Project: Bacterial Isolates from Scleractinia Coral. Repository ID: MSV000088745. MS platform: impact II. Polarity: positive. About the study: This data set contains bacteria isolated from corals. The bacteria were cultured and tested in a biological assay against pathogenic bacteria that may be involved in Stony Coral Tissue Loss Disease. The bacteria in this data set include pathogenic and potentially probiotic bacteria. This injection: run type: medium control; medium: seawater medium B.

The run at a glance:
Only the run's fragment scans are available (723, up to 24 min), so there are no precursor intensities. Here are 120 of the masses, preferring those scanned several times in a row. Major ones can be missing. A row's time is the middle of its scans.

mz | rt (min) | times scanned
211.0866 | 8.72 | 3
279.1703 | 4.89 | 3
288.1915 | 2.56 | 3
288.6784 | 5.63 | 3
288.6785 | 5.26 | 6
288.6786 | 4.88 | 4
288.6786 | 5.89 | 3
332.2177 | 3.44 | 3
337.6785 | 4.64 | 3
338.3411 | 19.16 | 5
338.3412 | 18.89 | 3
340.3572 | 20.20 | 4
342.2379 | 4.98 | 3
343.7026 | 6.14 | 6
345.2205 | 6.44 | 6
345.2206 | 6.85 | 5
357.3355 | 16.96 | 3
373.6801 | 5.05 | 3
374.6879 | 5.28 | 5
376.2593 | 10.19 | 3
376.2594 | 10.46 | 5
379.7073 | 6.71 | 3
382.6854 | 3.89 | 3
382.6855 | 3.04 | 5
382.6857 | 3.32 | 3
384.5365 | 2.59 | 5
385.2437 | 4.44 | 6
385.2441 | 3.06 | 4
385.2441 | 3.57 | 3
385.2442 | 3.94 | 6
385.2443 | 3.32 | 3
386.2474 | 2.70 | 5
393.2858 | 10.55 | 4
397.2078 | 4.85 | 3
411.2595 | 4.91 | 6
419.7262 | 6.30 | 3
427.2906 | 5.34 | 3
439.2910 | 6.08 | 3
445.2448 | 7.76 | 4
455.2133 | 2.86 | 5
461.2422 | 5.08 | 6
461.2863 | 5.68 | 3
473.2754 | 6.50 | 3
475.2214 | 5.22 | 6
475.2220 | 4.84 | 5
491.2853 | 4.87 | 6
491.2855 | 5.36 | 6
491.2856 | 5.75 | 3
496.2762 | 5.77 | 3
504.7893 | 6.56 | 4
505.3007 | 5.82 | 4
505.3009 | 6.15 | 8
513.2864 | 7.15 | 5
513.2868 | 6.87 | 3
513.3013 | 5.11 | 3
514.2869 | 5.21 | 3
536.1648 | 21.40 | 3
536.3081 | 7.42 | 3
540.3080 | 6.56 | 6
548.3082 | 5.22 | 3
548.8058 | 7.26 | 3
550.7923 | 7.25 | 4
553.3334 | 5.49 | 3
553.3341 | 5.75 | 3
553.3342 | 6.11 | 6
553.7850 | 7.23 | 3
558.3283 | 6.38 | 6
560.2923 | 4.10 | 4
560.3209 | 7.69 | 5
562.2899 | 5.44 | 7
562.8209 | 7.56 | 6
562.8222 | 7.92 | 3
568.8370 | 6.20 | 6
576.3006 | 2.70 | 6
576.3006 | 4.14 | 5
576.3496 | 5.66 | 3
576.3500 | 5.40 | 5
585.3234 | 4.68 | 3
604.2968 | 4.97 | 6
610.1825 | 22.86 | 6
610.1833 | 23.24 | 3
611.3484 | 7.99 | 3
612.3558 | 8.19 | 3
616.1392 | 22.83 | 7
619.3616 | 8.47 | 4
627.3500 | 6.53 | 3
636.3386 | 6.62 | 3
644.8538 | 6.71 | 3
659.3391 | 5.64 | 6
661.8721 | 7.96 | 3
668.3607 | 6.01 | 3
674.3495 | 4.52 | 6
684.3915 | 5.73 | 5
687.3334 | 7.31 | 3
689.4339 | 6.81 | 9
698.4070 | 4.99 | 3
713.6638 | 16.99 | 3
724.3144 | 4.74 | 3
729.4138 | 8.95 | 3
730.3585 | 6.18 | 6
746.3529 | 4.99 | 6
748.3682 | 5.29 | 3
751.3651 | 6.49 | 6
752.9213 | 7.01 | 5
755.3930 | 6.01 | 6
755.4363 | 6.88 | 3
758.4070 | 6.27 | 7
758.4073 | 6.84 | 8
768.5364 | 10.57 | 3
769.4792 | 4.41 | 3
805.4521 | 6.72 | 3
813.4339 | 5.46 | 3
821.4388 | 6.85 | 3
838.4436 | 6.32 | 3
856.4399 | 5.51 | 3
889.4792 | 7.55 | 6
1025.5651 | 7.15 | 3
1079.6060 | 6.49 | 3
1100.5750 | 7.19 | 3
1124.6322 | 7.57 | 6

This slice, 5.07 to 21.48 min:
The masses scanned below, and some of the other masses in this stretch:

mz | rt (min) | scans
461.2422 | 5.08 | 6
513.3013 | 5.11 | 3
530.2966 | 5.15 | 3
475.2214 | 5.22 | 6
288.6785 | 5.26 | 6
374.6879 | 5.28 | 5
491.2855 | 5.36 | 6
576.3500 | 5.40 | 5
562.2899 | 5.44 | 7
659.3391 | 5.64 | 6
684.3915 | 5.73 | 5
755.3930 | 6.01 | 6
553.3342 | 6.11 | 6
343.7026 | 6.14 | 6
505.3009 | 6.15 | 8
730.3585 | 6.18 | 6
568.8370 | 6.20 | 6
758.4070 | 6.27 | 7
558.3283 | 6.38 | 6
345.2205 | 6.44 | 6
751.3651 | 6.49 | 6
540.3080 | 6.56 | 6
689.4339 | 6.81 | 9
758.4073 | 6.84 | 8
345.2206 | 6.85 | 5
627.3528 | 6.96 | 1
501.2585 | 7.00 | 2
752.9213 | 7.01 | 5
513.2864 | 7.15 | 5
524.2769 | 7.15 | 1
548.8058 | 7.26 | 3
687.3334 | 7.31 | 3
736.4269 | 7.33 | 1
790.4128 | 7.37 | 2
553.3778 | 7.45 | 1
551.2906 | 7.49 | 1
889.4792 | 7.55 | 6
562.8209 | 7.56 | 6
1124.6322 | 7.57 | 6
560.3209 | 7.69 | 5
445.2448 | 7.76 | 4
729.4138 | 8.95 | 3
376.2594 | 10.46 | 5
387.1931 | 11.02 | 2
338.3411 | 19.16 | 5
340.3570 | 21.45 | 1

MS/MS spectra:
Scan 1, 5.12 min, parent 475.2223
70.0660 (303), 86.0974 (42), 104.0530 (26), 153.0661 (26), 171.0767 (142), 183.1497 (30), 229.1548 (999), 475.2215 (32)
Composition C20H35N4O7S+; not identified further. Estimated probability 1.00.
Annotated peaks: 70.0660: C4H8N+; 86.0974: C5H12N+; 171.0767: C7H11N2O3+; 229.1548: C11H21N2O3+; 475.2215: precursor

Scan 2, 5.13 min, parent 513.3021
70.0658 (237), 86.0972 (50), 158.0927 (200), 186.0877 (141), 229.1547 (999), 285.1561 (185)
Likely formula C23H40N6O7 ([M+H]+, ion C23H41N6O7+). Estimated probability 0.98.
Annotated peaks: 70.0658: C4H8N+; 86.0972: C5H12N+; 158.0927: C6H12N3O2+; 186.0877: C7H12N3O3+; 229.1547: C11H21N2O3+; 285.1561: C12H21N4O4+

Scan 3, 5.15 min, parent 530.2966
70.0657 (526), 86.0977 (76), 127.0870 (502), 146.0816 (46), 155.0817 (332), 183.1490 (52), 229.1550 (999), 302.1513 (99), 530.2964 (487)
Likely formula C27H39N5O6 ([M+H]+, ion C27H40N5O6+). Estimated probability 0.97.
Annotated peaks: 70.0657: C4H8N+; 127.0870: C6H11N2O+; 146.0816: C6H12NO3+; 155.0817: C7H11N2O2+; 183.1490: C10H19N2O+; 229.1550: C11H21N2O3+; 530.2964: precursor
Structure candidates for C27H39N5O6 [M+H]+, most likely first: CCC(C)C(NC(=O)C1CCCN1C(=O)C(Cc1ccccc1)NC(=O)C1CCCN1C(=O)CN)C(=O)O: 49%; CC(C)CC(NC(=O)C1CCCN1C(=O)C(Cc1ccccc1)NC(=O)C1CCCN1C(=O)CN)C(=O)O: 21%; none of these: 30%

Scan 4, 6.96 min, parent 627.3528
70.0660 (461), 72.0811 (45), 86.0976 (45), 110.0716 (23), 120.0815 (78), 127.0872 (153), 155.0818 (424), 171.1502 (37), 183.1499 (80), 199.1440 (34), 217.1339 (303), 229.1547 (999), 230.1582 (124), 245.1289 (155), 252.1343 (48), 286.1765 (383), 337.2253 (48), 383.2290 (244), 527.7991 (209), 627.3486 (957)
[M+H]+ of C32H46N6O7; a weak lead is Isoleucine, L-prolyl-phenylalanyl-prolylglycyl-prolyl-, CCC(C)C(NC(=O)C1CCCN1C(=O)CNC(=O)C1CCCN1C(=O)C(Cc1ccccc1)NC(=O)C1CCCN1)C(=O)O or something close to it. Estimated probability 0.68.
Annotated peaks: 70.0660: C4H8N+; 72.0811: C4H10N+; 120.0815: C8H10N+; 127.0872: C6H11N2O+; 155.0818: C7H11N2O2+; 183.1499: C10H19N2O+; 217.1339: C13H17N2O+; 229.1547: C11H21N2O3+; 245.1289: C14H17N2O2+; 252.1343: C12H18N3O3+; 286.1765: C13H24N3O4+; 383.2290: C18H31N4O5+; 627.3486: precursor

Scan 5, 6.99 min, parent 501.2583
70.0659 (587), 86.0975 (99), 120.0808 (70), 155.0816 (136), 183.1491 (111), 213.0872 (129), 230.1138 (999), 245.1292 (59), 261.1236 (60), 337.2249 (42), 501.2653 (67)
Small ions: 120.0808 C8H10N+, 70.0659 C4H8N+. Possible markers: 70.0659 (proline immonium).

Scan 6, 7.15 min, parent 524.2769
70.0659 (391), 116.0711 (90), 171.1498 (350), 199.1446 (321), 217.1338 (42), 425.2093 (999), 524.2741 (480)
Small ions: 171.1498 C9H19N2O+, 116.0711 C5H10NO2+, 70.0659 C4H8N+. Possible markers: 70.0659 (proline immonium).

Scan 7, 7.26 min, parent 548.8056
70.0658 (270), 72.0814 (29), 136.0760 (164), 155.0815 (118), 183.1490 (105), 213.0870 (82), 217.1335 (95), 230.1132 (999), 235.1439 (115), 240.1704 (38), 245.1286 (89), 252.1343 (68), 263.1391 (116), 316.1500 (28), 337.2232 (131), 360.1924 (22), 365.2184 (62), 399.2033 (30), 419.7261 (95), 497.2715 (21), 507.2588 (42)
Small ions: 136.0760 C8H10NO+, 70.0658 C4H8N+. Possible markers: 136.0760 (tyrosine immonium), 70.0658 (proline immonium).

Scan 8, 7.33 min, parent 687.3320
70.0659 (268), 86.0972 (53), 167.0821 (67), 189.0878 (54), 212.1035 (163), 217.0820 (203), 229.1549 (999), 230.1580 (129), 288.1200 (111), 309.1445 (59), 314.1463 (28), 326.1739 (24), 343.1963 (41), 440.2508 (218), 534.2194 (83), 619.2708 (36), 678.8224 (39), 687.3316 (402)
Small ions: 86.0972 C5H12N+, 70.0659 C4H8N+. Possible markers: 70.0659 (proline immonium).

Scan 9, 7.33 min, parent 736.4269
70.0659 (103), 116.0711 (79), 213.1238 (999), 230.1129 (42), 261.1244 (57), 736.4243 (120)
Small ions: 116.0711 C5H10NO2+, 70.0659 C4H8N+.

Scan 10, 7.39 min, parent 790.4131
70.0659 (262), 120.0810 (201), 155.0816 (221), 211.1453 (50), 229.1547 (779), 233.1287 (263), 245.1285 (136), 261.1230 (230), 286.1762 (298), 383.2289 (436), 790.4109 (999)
[M+H]+ of C41H55N7O9; probably CCC(C)C(NC(=O)C1CCCN1C(=O)CNC(=O)C1CCCN1C(=O)C(Cc1ccccc1)NC(=O)C1CCCN1C(=O)C(N)Cc1ccc(O)cc1)C(=O)O or a near isomer. Estimated probability 0.71.
Annotated peaks: 70.0659: C4H8N+; 120.0810: C8H10N+; 155.0816: C7H11N2O2+; 211.1453: C11H19N2O2+; 229.1547: C11H21N2O3+; 233.1287: C13H17N2O2+; 245.1285: C14H17N2O2+; 261.1230: C14H17N2O3+; 790.4109: precursor

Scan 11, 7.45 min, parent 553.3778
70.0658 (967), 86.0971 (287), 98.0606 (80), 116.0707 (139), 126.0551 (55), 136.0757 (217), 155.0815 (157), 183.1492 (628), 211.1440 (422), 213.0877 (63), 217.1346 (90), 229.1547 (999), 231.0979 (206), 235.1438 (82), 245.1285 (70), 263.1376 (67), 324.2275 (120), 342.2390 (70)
Small ions: 116.0707 C5H10NO2+, 98.0606 C5H8NO+, 86.0971 C5H12N+, 70.0658 C4H8N+. Possible markers: 86.0971 (leucine or isoleucine immonium), 70.0658 (proline immonium).

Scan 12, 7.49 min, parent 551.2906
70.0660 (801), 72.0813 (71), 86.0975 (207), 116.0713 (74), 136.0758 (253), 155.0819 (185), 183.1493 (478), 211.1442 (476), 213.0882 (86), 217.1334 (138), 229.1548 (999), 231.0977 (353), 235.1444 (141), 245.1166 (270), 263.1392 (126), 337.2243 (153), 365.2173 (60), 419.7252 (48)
Small ions: 116.0713 C5H10NO2+, 72.0813 C4H10N+, 70.0660 C4H8N+. Possible markers: 70.0660 (proline immonium). Ranked ion formulas (unconfirmed): C33H40N2NaO4+ 0.17.

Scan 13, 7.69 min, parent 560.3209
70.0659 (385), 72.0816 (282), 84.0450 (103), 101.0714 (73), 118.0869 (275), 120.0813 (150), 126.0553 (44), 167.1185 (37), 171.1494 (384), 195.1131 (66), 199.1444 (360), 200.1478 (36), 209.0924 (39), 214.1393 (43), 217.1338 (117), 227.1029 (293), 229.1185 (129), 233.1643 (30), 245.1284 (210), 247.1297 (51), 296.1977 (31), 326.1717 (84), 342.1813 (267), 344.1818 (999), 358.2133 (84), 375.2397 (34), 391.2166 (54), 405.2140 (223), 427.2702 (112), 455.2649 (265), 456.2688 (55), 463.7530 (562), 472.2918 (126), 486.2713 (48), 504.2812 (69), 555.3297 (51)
Small ions: 120.0813 C8H10N+, 118.0869 C5H12NO2+, 101.0714 C4H9N2O+, 84.0450 C4H6NO+, 72.0816 C4H10N+, 70.0659 C4H8N+. Possible markers: 120.0813 (phenylalanine immonium), 70.0659 (proline immonium).

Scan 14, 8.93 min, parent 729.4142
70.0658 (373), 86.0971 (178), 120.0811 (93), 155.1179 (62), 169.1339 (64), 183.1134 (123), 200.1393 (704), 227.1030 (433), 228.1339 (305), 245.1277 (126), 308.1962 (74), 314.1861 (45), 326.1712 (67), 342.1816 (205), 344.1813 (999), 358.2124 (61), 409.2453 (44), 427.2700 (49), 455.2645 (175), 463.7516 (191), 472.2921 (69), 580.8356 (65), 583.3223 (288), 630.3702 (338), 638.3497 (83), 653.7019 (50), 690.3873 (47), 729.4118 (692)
Small ions: 169.1339 C9H17N2O+, 120.0811 C8H10N+, 86.0971 C5H12N+, 70.0658 C4H8N+. Possible markers: 86.0971 (leucine or isoleucine immonium), 70.0658 (proline immonium).

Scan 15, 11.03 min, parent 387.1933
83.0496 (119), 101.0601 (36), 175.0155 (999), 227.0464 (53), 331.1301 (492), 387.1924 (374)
Mass differences fit C4H8 to 331.1301. Small ions: 83.0496 C5H7O+. Ranked ion formulas (unconfirmed): C19H32O6P+ 0.35.

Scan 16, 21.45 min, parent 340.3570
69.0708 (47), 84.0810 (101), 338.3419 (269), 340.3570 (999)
Composition C22H46NO+; not identified further.

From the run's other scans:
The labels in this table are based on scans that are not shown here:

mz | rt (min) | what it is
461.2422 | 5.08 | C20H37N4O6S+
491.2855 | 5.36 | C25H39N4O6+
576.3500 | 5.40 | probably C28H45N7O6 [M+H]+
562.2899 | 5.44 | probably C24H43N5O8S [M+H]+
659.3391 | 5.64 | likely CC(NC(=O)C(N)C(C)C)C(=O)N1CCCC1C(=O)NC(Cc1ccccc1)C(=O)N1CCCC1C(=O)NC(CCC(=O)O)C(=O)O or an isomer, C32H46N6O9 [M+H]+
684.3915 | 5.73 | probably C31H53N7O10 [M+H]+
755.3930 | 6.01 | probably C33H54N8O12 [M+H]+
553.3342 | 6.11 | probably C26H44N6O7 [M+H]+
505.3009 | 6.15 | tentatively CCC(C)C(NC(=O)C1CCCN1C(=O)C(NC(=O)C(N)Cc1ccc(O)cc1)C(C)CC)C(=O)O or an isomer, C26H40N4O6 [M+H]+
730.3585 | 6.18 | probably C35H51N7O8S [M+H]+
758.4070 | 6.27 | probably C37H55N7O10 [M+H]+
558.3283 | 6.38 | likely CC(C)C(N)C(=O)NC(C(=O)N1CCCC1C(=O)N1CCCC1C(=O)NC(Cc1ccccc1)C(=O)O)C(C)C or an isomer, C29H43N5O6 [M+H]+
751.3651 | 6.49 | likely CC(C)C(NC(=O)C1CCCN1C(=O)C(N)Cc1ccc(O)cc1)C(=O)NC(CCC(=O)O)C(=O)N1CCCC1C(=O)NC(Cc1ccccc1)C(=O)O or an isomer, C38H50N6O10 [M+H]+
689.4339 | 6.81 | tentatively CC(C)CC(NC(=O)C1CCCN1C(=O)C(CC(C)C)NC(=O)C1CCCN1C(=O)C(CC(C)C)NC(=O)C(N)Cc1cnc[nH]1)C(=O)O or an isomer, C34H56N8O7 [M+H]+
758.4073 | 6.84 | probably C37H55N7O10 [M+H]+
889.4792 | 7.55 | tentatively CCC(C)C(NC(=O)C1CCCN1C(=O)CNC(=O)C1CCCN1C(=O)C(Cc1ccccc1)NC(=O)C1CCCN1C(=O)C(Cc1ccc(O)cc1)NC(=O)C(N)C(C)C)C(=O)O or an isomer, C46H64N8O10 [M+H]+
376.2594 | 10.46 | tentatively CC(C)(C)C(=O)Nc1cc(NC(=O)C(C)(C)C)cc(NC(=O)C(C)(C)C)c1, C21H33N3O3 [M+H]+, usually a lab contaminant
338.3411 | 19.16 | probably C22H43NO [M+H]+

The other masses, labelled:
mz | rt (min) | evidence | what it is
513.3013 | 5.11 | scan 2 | probably C23H40N6O7 [M+H]+
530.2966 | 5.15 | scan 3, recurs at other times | probably C27H39N5O6 [M+H]+ (perhaps background, or a peak's tail)
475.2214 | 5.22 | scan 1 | C20H35N4O7S+
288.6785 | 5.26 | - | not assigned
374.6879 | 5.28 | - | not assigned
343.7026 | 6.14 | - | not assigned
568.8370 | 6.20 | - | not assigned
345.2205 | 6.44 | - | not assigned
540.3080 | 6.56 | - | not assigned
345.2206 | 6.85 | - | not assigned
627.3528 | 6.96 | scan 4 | tentatively Isoleucine, L-prolyl-phenylalanyl-prolylglycyl-prolyl- or an isomer, C32H46N6O7 [M+H]+
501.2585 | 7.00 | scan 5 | not assigned
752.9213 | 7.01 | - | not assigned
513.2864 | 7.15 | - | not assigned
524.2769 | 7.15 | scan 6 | not assigned
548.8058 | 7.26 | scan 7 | not assigned
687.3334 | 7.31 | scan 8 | not assigned
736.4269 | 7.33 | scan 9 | not assigned
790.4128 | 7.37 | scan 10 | likely CCC(C)C(NC(=O)C1CCCN1C(=O)CNC(=O)C1CCCN1C(=O)C(Cc1ccccc1)NC(=O)C1CCCN1C(=O)C(N)Cc1ccc(O)cc1)C(=O)O or an isomer, C41H55N7O9 [M+H]+
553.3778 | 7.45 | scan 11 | not assigned
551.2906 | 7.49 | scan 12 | not assigned
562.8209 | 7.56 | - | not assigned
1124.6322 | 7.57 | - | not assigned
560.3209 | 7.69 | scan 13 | not assigned
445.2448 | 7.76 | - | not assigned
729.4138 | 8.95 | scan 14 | not assigned
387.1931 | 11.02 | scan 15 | not assigned
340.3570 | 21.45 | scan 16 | probably C22H46NO+